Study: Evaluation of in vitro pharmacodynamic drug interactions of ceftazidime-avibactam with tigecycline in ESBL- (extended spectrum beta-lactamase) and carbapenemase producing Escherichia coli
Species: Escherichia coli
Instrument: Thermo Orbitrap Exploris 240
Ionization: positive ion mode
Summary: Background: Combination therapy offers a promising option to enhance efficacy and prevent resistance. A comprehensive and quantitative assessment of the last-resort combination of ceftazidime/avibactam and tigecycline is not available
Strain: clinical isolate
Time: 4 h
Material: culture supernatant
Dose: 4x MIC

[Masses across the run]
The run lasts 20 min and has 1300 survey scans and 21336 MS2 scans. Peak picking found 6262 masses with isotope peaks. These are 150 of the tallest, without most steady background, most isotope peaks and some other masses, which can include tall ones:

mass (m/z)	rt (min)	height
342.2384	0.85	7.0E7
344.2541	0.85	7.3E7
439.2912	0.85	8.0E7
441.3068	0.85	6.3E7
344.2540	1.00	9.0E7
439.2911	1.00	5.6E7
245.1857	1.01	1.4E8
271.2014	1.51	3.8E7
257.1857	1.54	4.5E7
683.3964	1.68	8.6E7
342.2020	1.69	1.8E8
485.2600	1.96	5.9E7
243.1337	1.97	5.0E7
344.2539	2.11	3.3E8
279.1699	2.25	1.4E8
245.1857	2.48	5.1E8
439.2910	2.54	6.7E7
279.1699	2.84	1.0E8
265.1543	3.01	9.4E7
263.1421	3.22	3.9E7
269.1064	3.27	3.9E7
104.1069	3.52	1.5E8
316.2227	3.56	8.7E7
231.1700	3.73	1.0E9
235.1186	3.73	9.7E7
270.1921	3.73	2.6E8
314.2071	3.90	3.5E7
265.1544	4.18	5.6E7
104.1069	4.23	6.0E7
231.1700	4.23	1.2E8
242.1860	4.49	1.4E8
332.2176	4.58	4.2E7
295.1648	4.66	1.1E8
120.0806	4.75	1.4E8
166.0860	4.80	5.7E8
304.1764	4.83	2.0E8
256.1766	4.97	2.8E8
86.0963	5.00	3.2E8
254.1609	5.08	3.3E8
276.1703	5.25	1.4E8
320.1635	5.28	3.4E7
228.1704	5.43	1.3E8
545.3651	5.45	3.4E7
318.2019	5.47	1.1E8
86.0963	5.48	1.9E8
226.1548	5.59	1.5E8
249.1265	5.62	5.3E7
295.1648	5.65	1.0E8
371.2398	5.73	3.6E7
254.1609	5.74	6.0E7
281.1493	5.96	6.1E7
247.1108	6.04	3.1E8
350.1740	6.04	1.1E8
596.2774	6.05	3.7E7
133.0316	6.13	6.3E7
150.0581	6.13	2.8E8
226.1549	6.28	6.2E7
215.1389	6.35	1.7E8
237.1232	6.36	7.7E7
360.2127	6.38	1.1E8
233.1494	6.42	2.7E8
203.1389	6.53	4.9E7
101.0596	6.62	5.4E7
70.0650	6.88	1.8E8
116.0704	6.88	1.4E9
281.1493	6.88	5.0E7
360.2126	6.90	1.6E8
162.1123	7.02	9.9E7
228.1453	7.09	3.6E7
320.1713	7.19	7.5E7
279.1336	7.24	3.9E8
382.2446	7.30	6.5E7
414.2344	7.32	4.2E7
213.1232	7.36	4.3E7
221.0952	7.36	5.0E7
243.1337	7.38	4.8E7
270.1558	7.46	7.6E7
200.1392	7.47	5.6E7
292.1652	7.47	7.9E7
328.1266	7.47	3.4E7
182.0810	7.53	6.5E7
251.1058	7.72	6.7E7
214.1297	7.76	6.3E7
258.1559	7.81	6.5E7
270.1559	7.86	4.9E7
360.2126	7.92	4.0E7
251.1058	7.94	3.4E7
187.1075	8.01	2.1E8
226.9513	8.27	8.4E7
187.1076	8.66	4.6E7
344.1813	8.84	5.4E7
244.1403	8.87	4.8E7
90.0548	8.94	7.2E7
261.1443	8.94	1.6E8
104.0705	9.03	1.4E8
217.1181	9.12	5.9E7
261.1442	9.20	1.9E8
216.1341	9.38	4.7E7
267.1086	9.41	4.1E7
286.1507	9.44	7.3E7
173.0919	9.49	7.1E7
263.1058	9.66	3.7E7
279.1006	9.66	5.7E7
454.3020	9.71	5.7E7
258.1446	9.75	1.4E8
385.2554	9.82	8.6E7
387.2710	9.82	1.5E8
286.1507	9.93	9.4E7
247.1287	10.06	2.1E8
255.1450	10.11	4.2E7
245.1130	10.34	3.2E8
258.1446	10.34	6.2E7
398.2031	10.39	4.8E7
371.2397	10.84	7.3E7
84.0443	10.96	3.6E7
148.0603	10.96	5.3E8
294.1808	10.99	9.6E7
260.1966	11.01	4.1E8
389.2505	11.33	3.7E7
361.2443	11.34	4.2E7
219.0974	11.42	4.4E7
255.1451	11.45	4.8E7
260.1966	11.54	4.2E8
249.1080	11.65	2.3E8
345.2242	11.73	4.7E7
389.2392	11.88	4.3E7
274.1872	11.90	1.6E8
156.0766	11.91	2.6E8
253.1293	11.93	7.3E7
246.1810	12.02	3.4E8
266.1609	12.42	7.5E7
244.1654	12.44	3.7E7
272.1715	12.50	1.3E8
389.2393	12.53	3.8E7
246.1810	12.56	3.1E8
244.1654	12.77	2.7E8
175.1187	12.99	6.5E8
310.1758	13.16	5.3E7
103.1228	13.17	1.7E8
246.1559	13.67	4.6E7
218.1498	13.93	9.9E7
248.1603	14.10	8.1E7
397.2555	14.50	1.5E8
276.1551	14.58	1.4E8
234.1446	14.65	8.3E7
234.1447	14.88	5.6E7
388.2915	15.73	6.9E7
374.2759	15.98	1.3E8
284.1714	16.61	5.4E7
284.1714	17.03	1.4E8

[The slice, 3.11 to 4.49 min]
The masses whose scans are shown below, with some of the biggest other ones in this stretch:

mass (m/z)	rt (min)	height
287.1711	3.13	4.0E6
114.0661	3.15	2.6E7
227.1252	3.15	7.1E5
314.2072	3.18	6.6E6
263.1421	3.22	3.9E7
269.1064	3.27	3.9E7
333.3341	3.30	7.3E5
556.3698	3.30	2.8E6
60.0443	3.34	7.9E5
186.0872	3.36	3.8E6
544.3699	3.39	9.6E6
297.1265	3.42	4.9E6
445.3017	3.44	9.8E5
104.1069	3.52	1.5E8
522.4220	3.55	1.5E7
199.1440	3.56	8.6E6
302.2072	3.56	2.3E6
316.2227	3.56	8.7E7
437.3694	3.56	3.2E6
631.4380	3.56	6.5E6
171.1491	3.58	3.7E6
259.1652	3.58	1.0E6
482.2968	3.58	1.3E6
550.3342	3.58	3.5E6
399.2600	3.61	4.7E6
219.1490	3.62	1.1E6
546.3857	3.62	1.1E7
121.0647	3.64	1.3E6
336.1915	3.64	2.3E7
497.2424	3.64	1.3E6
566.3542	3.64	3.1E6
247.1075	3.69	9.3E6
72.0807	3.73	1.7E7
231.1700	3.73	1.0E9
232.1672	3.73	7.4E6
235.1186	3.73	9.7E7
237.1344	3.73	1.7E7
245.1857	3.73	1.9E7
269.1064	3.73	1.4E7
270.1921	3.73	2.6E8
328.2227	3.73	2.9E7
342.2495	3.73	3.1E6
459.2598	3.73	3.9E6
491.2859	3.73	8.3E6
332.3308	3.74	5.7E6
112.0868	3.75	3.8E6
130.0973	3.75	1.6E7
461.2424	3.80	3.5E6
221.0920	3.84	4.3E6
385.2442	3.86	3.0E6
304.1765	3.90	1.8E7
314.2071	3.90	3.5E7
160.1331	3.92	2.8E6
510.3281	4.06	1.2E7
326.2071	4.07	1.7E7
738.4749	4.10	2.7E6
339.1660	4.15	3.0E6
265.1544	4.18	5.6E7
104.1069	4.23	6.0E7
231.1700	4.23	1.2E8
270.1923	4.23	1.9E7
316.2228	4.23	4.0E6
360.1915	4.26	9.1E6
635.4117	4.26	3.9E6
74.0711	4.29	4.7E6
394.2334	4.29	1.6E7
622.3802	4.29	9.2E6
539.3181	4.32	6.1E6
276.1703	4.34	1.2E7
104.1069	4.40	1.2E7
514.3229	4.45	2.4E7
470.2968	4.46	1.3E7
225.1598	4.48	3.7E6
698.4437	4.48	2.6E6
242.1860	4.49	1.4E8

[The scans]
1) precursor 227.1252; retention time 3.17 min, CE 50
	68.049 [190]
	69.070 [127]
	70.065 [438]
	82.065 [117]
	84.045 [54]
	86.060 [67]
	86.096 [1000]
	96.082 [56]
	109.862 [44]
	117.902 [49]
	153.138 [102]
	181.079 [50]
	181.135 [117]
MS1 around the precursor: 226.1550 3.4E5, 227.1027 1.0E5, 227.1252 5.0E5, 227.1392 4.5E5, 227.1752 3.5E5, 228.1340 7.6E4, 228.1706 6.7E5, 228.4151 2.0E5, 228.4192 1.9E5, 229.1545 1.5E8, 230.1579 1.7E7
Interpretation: Tentative composition C8H15N6O2+. Another ion of the same compound would help confirm this. Estimated probability 0.53. The spectrum may be mixed.

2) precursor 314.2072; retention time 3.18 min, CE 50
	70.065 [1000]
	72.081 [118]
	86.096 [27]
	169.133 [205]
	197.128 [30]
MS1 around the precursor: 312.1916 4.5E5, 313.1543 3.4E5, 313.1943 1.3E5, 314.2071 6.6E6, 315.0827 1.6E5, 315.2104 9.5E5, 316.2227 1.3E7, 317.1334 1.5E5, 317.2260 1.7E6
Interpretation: Fragment formulas: 169.133 C9H17N2O+, 72.081 C4H10N+, 70.065 C4H8N+. Tentatively Pro-Val-Val, CC(C)C(NC(=O)C(NC(=O)C1CCCN1)C(C)C)C(=O)O or a related isomer (C15H27N3O4, [M+H]+). Estimated probability 0.67.

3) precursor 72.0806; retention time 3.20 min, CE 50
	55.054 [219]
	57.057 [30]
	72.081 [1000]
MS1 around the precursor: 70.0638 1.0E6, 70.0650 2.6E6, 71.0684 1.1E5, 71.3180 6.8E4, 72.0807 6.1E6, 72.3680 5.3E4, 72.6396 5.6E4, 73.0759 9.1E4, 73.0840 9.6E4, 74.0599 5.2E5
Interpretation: Mass differences fit NH3 to 55.054. The ion is C4H10N+. Estimated probability 1.00.

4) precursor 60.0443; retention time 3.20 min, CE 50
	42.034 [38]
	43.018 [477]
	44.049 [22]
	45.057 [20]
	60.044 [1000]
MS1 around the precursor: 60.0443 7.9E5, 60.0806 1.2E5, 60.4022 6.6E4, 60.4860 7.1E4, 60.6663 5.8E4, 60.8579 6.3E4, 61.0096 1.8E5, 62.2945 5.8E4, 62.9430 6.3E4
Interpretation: Mass differences fit NH3 to 43.018. The ion is C2H6NO+. Estimated probability 1.00. Class: Carboximidic acids and derivatives. Possibly formed in the source.

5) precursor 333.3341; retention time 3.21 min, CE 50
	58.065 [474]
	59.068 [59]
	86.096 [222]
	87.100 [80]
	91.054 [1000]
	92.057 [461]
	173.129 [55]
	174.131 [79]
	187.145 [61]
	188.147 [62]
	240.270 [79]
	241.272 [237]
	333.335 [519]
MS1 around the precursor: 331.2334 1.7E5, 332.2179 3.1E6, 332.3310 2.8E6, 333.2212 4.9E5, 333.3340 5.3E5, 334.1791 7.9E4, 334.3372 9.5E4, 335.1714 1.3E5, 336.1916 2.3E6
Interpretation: [M]+ of C23H42N; probably Benzyl-dimethyl-tetradecylammonium, CCCCCCCCCCCCCC[N+](C)(C)Cc1ccccc1 or a near isomer. What was isolated is the M+1 isotope of that ion. Estimated probability 0.90.

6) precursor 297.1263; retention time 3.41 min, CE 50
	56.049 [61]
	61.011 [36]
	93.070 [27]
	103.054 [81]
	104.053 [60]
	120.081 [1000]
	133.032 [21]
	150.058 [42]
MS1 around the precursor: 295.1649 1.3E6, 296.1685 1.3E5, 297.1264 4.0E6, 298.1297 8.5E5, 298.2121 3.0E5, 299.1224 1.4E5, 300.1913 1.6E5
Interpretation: Characteristic ions: 120.081 phenylalanine immonium. C14H20N2O3S, seen as [M+H]+. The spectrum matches H-Phe-Met-OH, CSCCC(NC(=O)C(N)Cc1ccccc1)C(=O)O (MSI level 2).

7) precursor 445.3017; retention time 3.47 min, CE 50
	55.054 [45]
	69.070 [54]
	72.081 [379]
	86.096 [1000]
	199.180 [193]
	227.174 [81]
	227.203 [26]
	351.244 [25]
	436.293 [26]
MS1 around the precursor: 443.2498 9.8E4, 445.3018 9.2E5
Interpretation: Peaks explained: 86.096 C5H12N+, 72.081 C4H10N+. C21H41N4O6+; most likely C21H40N4O6 as [M+H]+. No structure assigned. Estimated probability 0.99.

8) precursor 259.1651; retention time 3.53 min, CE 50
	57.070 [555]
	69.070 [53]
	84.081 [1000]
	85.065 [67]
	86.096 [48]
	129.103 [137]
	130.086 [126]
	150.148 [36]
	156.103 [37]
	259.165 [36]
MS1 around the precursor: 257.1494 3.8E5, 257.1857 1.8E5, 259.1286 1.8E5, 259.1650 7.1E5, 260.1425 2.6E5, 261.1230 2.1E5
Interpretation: Peaks explained: 129.103 C6H13N2O+, 84.081 C5H10N+, 57.070 C4H9+. C12H23N2O4+; most likely C12H22N2O4 as [M+H]+. No structure assigned. Estimated probability 0.98. Class: Carboxylic acids and derivatives.

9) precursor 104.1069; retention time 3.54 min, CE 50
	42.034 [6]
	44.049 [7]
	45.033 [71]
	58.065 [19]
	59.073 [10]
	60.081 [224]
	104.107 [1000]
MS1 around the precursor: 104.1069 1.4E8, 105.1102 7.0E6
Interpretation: Assigned ions: 60.081 C3H10N+, 58.065 C3H8N+, 45.033 C2H5O+, 44.049 C2H6N+. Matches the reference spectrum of Choline. Formula C5H14NO, ion [M]+, structure C[N+](C)(C)CCO. (Organic nitrogen compounds / Organonitrogen compounds)

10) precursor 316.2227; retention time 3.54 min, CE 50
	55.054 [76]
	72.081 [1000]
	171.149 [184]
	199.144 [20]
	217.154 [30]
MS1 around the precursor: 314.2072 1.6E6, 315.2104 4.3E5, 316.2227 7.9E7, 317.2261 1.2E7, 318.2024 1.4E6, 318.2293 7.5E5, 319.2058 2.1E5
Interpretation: Fragment formulas: 171.149 C9H19N2O+, 72.081 C4H10N+. [M+H]+ of C15H29N3O4; probably CC(C)C(N)C(=O)NC(C(=O)NC(C(=O)O)C(C)C)C(C)C or a near isomer. Estimated probability 0.77. Class: Polypeptides.

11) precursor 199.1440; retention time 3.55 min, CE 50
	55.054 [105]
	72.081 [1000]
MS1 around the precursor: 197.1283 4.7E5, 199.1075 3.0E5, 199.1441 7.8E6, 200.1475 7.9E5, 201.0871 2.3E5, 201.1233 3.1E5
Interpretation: Assigned product ions: 72.081 C4H10N+, 55.054 C4H7+. The ion is C10H19N2O2+. Estimated probability 1.00. Class: Carboxylic acids and derivatives.
Candidates, with the chance of each:
- 0.34 3,6-Diisopropylpiperazine-2,5-dione, CC(C)C1NC(=O)C(C(C)C)NC1=O as [M+H]+
- 0.05 Valylvaline, CC(C)C(N)C(=O)NC(C(=O)O)C(C)C as [M+H-H2O]+
- 0.04 3-ethyl-3-methyl-6-propan-2-ylpiperazine-2,5-dione, CCC1(C)NC(=O)C(C(C)C)NC1=O as [M+H]+
- 0.04 3-propan-2-yl-6-propylpiperazine-2,5-dione, CCCC1NC(=O)C(C(C)C)NC1=O as [M+H]+
- 0.53 not listed

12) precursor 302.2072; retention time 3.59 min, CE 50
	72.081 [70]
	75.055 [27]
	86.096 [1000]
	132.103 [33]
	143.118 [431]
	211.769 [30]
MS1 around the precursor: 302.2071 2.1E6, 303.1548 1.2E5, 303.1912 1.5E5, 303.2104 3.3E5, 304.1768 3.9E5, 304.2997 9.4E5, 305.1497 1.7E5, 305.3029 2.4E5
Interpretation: Fragments: 143.118 C7H15N2O+, 86.096 C5H12N+, 72.081 C4H10N+. C14H28N3O4+; most likely C14H27N3O4 as [M+H]+. No structure assigned. Estimated probability 0.96.
Candidates for C14H27N3O4 [M+H]+, with the chance of each:
- 0.17 Gly-Ile-Ile, CCC(C)C(NC(=O)C(NC(=O)CN)C(C)CC)C(=O)O
- 0.05 Gly-Leu-Ile, CCC(C)C(NC(=O)C(CC(C)C)NC(=O)CN)C(=O)O
- 0.04 Gly-Ile-Leu, CCC(C)C(NC(=O)CN)C(=O)NC(CC(C)C)C(=O)O
- 0.74 not listed

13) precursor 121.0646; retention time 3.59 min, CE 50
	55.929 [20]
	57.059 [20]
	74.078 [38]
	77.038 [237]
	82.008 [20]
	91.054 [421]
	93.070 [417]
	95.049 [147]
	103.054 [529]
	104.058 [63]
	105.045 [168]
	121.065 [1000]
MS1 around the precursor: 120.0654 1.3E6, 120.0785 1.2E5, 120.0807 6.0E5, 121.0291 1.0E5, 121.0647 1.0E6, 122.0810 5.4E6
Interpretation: Fragments: 103.054 C8H7+, 91.054 C7H7+. The ion is C8H9O+. Estimated probability 1.00.

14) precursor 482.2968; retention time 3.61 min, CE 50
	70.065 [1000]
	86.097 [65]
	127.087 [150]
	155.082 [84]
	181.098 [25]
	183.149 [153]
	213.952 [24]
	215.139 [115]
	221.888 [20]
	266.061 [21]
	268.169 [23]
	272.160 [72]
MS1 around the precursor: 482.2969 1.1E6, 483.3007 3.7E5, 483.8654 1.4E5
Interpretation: Assigned ions: 183.149 C10H19N2O+, 127.087 C6H11N2O+, 70.065 C4H8N+. C23H40N5O6+; most likely C23H39N5O6 as [M+H]+. No structure assigned. Estimated probability 0.99. Class: Polypeptides.
Candidates for C23H39N5O6 [M+H]+, with the chance of each:
- 0.10 CC(C)CC(NC(=O)C1CCCN1)C(=O)NCC(=O)N1CCCC1C(=O)NC(C(=O)O)C(C)C (in silico)
- 0.06 CCC(C)C(NC(=O)C1CCCN1)C(=O)NCC(=O)N1CCCC1C(=O)NC(C(=O)O)C(C)C (in silico)
- 0.84 not listed

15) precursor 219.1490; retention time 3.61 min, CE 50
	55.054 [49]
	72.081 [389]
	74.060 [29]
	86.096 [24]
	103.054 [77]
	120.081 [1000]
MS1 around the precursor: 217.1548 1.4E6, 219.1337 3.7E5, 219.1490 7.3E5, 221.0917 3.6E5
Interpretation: Assigned product ions: 120.081 C8H10N+, 72.081 C4H10N+. The ion is C13H19N2O+. Estimated probability 1.00.

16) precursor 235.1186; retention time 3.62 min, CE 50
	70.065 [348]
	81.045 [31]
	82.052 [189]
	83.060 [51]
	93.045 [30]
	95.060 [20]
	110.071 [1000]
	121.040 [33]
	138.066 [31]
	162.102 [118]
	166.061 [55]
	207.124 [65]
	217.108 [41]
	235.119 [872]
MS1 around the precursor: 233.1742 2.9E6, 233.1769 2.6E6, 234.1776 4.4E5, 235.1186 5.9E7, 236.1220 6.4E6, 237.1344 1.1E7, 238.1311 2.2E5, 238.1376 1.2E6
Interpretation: Fragment formulas: 207.124 C10H15N4O+, 162.102 C9H12N3+, 110.071 C5H8N3+, 70.065 C4H8N+. Putatively Cyclo(his-pro) (C11H14N4O2, [M+H]+): O=C1NC(Cc2cnc[nH]2)C(=O)N2CCCC12

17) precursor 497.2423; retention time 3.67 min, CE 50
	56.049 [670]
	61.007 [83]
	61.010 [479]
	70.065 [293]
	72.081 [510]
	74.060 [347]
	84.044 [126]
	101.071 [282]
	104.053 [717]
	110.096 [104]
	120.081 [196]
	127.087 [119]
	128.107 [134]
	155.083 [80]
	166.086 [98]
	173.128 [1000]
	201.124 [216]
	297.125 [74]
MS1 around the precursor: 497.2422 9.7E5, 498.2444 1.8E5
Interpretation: Fragments: 173.128 C8H17N2O2+, 104.053 C4H10NS+, 72.081 C4H10N+, 56.049 C3H6N+. C23H37N4O6S+; most likely C23H36N4O6S as [M+H]+. No structure assigned. Estimated probability 0.98.
Candidates for C23H36N4O6S [M+H]+, with the chance of each:
- 0.16 CSCCC(NC(=O)C(NC(=O)C(N)C(C)O)C(C)C)C(=O)NC(Cc1ccccc1)C(=O)O (in silico)
- 0.84 not listed

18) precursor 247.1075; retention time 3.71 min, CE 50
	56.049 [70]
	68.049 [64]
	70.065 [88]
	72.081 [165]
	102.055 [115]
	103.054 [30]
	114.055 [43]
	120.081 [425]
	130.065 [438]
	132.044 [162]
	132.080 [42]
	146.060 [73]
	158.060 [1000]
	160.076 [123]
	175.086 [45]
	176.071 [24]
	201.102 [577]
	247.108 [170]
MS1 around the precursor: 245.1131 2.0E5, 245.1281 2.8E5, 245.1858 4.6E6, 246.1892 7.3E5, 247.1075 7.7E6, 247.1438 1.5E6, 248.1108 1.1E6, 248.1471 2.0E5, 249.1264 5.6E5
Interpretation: Assigned product ions: 201.102 C12H13N2O+, 158.060 C10H8NO+, 130.065 C9H8N+, 120.081 C8H10N+. C13H15N2O3+; most likely C13H14N2O3 as [M+H]+. No structure assigned. Estimated probability 0.96. Class: Carboxylic acids and derivatives.
Candidates for C13H14N2O3 [M+H]+, with the chance of each:
- 0.10 CC1NC(C(=O)O)CC12C(=O)Nc1ccccc12 (in silico)
- 0.03 CC1NC(C)C2(OC1=O)C(=O)Nc1ccccc12 (in silico)
- 0.87 not listed

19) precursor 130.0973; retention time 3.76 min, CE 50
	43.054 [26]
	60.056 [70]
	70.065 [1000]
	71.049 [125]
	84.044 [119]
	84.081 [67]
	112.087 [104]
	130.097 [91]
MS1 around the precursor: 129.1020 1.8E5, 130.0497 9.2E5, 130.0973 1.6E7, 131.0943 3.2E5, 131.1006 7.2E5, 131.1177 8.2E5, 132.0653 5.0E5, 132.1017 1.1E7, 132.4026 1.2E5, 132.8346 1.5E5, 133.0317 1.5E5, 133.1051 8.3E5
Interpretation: The ion is C5H12N3O+. Estimated probability 1.00.

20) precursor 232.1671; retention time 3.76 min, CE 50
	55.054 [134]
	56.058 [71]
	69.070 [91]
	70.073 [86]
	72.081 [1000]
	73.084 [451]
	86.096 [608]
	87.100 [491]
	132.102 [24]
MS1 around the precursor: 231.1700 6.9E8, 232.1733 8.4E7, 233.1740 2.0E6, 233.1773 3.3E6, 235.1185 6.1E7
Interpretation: Small ions: 86.096 C5H12N+, 72.081 C4H10N+, 69.070 C5H9+, 55.054 C4H7+. Commonly read as 86.096 (leucine or isoleucine immonium), though other structures fit. The spectrum may be mixed.

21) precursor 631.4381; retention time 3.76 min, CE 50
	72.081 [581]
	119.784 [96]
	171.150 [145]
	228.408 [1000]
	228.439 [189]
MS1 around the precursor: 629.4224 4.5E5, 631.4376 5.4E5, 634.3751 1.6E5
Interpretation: This mass peaks at the same time as that of scan 10, and the two masses fit one molecule, C15H29N3O4, as [M+H]+ there and [2M+H]+ here. The ion is then C30H59N6O8+.

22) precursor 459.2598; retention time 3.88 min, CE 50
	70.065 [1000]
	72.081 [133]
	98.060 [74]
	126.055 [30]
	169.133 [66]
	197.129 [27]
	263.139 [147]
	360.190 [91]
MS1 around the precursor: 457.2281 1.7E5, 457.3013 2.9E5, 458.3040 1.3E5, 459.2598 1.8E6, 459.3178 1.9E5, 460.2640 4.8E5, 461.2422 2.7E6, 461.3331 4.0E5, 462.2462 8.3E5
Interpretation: Assigned ions: 360.190 C19H26N3O4+, 263.139 C14H19N2O3+, 72.081 C4H10N+, 70.065 C4H8N+. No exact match. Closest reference: Val-pro-pro, CC(C)C(N)C(=O)N1CCCC1C(=O)N1CCCC1C(=O)O ([M+H]+ 312.1918), shifted by +147.0684 (+C9H9NO). Likely C24H34N4O5, observed as [M+H]+.

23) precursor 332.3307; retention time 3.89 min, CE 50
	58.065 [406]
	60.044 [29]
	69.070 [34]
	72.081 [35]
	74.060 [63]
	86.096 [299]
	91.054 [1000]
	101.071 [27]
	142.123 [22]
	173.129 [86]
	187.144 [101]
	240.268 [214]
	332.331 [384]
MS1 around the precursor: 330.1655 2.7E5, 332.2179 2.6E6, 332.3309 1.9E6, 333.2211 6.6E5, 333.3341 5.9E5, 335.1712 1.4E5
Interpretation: Fragment formulas: 240.268 C16H34N+, 91.054 C7H7+, 86.096 C5H12N+, 58.065 C3H8N+. Benzyl-dimethyl-tetradecylammonium, CCCCCCCCCCCCCC[N+](C)(C)Cc1ccccc1 or a close isomer (C23H42N, [M]+). Estimated probability 0.92.

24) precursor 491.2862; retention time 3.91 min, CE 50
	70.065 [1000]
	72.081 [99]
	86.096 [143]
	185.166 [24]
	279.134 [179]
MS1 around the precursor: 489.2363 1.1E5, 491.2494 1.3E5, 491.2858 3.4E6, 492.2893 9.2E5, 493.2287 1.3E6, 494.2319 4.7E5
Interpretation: Assigned product ions: 279.134 C14H19N2O4+, 70.065 C4H8N+. C25H39N4O6+; most likely C25H38N4O6 as [M+H]+. No structure assigned. Estimated probability 1.00.
Candidates for C25H38N4O6 [M+H]+, with the chance of each:
- 0.07 CC(C)CC(NC(=O)C(N)C(C)C)C(=O)N1CCCC1C(=O)NC(Cc1ccc(O)cc1)C(=O)O (in silico)
- 0.05 CCC(C)C(NC(=O)C(N)C(C)C)C(=O)N1CCCC1C(=O)NC(Cc1ccc(O)cc1)C(=O)O (in silico)
- 0.88 not listed

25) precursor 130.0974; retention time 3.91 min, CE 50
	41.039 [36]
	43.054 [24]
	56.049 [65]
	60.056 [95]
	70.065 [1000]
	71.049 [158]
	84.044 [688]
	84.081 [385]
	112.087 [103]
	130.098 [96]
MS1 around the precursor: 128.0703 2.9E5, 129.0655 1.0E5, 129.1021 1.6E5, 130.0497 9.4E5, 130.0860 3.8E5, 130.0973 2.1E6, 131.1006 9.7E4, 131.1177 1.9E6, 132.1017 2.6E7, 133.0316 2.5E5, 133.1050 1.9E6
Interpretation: C5H12N3O+; most likely C5H11N3O as [M+H]+. No structure assigned. Estimated probability 0.80.
Candidates for C5H11N3O [M+H]+, with the chance of each:
- 0.28 4-guanidinobutanal, N=C(N)NCCCC=O
- 0.15 2-hydroxypyrrolidine-1-carboximidamide, N=C(N)N1CCCC1O
- 0.57 not listed

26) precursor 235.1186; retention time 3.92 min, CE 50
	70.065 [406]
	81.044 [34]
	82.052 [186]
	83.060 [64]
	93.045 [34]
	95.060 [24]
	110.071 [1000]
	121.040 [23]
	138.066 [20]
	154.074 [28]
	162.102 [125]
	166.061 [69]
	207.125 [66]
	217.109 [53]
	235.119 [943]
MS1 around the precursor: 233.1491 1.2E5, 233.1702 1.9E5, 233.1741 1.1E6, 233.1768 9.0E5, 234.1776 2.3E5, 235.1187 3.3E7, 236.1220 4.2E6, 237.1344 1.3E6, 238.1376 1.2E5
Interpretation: Assigned product ions: 110.071 C5H8N3+, 70.065 C4H8N+. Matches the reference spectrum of Cyclo(his-pro). Formula C11H14N4O2, ion [M+H]+, structure O=C1NC(Cc2cnc[nH]2)C(=O)N2CCCC12. Belongs to Organic acids and derivatives > Carboxylic acids and derivatives.

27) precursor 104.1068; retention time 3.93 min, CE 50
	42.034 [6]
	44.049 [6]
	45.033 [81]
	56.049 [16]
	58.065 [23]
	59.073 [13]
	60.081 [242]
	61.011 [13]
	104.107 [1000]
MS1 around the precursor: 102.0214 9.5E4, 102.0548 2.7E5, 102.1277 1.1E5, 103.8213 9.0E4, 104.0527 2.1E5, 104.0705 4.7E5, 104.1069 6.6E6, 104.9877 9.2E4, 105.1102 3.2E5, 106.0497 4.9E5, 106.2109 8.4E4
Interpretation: [M]+ of Choline (C5H14NO); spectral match. C[N+](C)(C)CCO. Compound class: Organic nitrogen compounds > Organonitrogen compounds.

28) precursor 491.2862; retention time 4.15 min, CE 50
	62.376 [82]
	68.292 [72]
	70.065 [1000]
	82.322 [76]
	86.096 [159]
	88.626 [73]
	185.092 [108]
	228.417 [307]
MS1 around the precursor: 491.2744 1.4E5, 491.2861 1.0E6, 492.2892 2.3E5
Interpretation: The ion is C25H39N4O6+. This scan alone may not settle the call. Estimated probability 0.98.

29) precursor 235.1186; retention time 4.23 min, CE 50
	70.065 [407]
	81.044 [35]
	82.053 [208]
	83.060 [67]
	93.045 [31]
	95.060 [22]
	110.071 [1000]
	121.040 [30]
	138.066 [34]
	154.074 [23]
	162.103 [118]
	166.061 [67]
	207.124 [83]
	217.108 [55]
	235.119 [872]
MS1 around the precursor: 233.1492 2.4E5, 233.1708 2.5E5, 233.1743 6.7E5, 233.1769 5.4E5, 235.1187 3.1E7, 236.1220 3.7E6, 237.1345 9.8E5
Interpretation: Losses: CO (carbon monoxide) to 207.124. Marker ions: 110.071 histidine immonium, 70.065 pyrrolinium (proline/pyrrolidine immonium). Putatively Cyclo(his-pro) (C11H14N4O2, [M+H]+): O=C1NC(Cc2cnc[nH]2)C(=O)N2CCCC12

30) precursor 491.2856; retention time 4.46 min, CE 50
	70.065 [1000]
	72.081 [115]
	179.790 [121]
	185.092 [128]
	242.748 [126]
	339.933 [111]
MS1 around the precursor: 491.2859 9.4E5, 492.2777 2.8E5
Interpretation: Tentative composition C25H39N4O6+. Estimated probability 0.83.

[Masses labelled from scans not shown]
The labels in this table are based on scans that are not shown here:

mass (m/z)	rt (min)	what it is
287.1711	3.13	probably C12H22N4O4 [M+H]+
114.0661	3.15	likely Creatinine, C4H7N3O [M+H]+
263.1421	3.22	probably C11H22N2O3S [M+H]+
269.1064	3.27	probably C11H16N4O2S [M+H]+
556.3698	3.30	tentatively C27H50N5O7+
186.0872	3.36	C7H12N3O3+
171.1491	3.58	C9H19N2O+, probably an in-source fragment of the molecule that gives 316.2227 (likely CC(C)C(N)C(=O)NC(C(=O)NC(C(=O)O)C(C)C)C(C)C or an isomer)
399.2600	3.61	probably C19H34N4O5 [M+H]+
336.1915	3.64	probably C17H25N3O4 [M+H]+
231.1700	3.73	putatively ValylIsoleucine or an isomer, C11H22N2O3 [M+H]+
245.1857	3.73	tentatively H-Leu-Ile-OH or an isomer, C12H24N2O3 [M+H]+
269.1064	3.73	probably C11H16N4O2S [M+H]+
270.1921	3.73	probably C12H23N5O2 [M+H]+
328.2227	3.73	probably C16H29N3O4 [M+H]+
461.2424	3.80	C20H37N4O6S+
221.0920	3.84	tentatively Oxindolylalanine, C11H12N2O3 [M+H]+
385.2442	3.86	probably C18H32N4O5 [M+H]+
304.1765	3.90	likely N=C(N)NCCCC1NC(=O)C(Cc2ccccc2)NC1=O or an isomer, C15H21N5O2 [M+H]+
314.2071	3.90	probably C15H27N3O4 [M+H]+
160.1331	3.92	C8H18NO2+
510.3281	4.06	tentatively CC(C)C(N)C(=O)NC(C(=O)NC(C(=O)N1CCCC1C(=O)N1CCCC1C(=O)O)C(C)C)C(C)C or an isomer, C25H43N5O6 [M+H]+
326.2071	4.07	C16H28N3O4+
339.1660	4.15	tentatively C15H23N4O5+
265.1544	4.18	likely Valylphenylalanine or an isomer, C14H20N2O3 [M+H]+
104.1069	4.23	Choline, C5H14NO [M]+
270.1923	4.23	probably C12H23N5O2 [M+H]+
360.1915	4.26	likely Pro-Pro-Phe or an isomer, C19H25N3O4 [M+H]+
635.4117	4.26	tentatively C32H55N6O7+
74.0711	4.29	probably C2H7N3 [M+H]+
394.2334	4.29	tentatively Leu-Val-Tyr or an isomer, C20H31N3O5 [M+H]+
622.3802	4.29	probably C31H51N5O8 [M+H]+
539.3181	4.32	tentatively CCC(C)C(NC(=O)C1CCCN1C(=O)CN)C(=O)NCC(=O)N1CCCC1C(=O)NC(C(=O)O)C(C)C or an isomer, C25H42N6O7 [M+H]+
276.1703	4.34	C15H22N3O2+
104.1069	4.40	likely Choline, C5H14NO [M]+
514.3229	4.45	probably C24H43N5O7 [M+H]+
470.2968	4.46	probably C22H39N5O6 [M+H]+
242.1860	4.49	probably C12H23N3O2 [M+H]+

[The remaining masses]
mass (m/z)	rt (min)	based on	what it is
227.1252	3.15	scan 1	tentatively C8H15N6O2+ (the spectrum may be mixed)
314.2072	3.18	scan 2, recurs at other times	tentatively Pro-Val-Val or an isomer, C15H27N3O4 [M+H]+ (perhaps background, or a peak's tail)
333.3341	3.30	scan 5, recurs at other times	perhaps an isotope peak of C23H42N+ (perhaps background, or a peak's tail)
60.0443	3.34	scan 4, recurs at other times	C2H6NO+ (perhaps background, or a peak's tail)
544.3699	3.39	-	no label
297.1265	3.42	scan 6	putatively H-Phe-Met-OH, C14H20N2O3S [M+H]+
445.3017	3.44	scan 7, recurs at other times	probably C21H40N4O6 [M+H]+ (perhaps background, or a peak's tail)
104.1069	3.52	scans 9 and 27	putatively Choline, C5H14NO [M]+
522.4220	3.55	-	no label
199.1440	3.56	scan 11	C10H19N2O2+
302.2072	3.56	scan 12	probably C14H27N3O4 [M+H]+
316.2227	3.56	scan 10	likely CC(C)C(N)C(=O)NC(C(=O)NC(C(=O)O)C(C)C)C(C)C or an isomer, C15H29N3O4 [M+H]+
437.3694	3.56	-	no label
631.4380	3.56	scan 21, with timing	probably [2M+H]+ of the molecule that gives 316.2227 (likely CC(C)C(N)C(=O)NC(C(=O)NC(C(=O)O)C(C)C)C(C)C or an isomer)
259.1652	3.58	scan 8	probably C12H22N2O4 [M+H]+
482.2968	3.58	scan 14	probably C23H39N5O6 [M+H]+
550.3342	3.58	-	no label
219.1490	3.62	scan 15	C13H19N2O+
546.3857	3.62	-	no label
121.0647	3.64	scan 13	C8H9O+
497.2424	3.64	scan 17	probably C23H36N4O6S [M+H]+
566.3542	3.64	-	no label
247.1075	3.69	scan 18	probably C13H14N2O3 [M+H]+
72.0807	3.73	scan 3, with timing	C4H10N+, probably an in-source fragment of the molecule that gives 247.1075 (C13H14N2O3)
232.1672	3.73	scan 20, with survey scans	probably an isotope peak of 231.1700
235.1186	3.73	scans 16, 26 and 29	putatively Cyclo(his-pro), C11H14N4O2 [M+H]+
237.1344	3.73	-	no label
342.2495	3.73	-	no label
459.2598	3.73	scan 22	probably C24H34N4O5 [M+H]+
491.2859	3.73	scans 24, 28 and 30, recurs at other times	probably C25H38N4O6 [M+H]+ (perhaps background, or a peak's tail)
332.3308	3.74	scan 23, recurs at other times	Benzyl-dimethyl-tetradecylammonium or an isomer, C23H42N [M]+, usually a lab contaminant (perhaps background, or a peak's tail)
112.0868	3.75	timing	probably [M+H-H2O]+ of the molecule that gives 130.0973 (C5H11N3O)
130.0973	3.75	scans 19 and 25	probably C5H11N3O [M+H]+
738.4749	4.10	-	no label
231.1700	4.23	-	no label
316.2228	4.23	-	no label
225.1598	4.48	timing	probably [M+H-NH3]+ of the molecule that gives 242.1860 (C12H23N3O2)
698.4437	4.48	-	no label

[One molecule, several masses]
- At 3.56 min, 3 masses probably come from one molecule, likely CC(C)C(N)C(=O)NC(C(=O)NC(C(=O)O)C(C)C)C(C)C or an isomer (C15H29N3O4): 316.2227 [M+H]+, 631.4380 [2M+H]+ and 171.1491 fragment.
- At 3.69 min, 2 masses probably come from one molecule, C13H14N2O3: 247.1075 [M+H]+ and 72.0807 fragment.
- At 3.75 min, 2 masses probably come from one molecule, C5H11N3O: 130.0973 [M+H]+ and 112.0868 [M+H-H2O]+.
- At 4.49 min, 2 masses probably come from one molecule, C12H23N3O2: 242.1860 [M+H]+ and 225.1598 [M+H-NH3]+.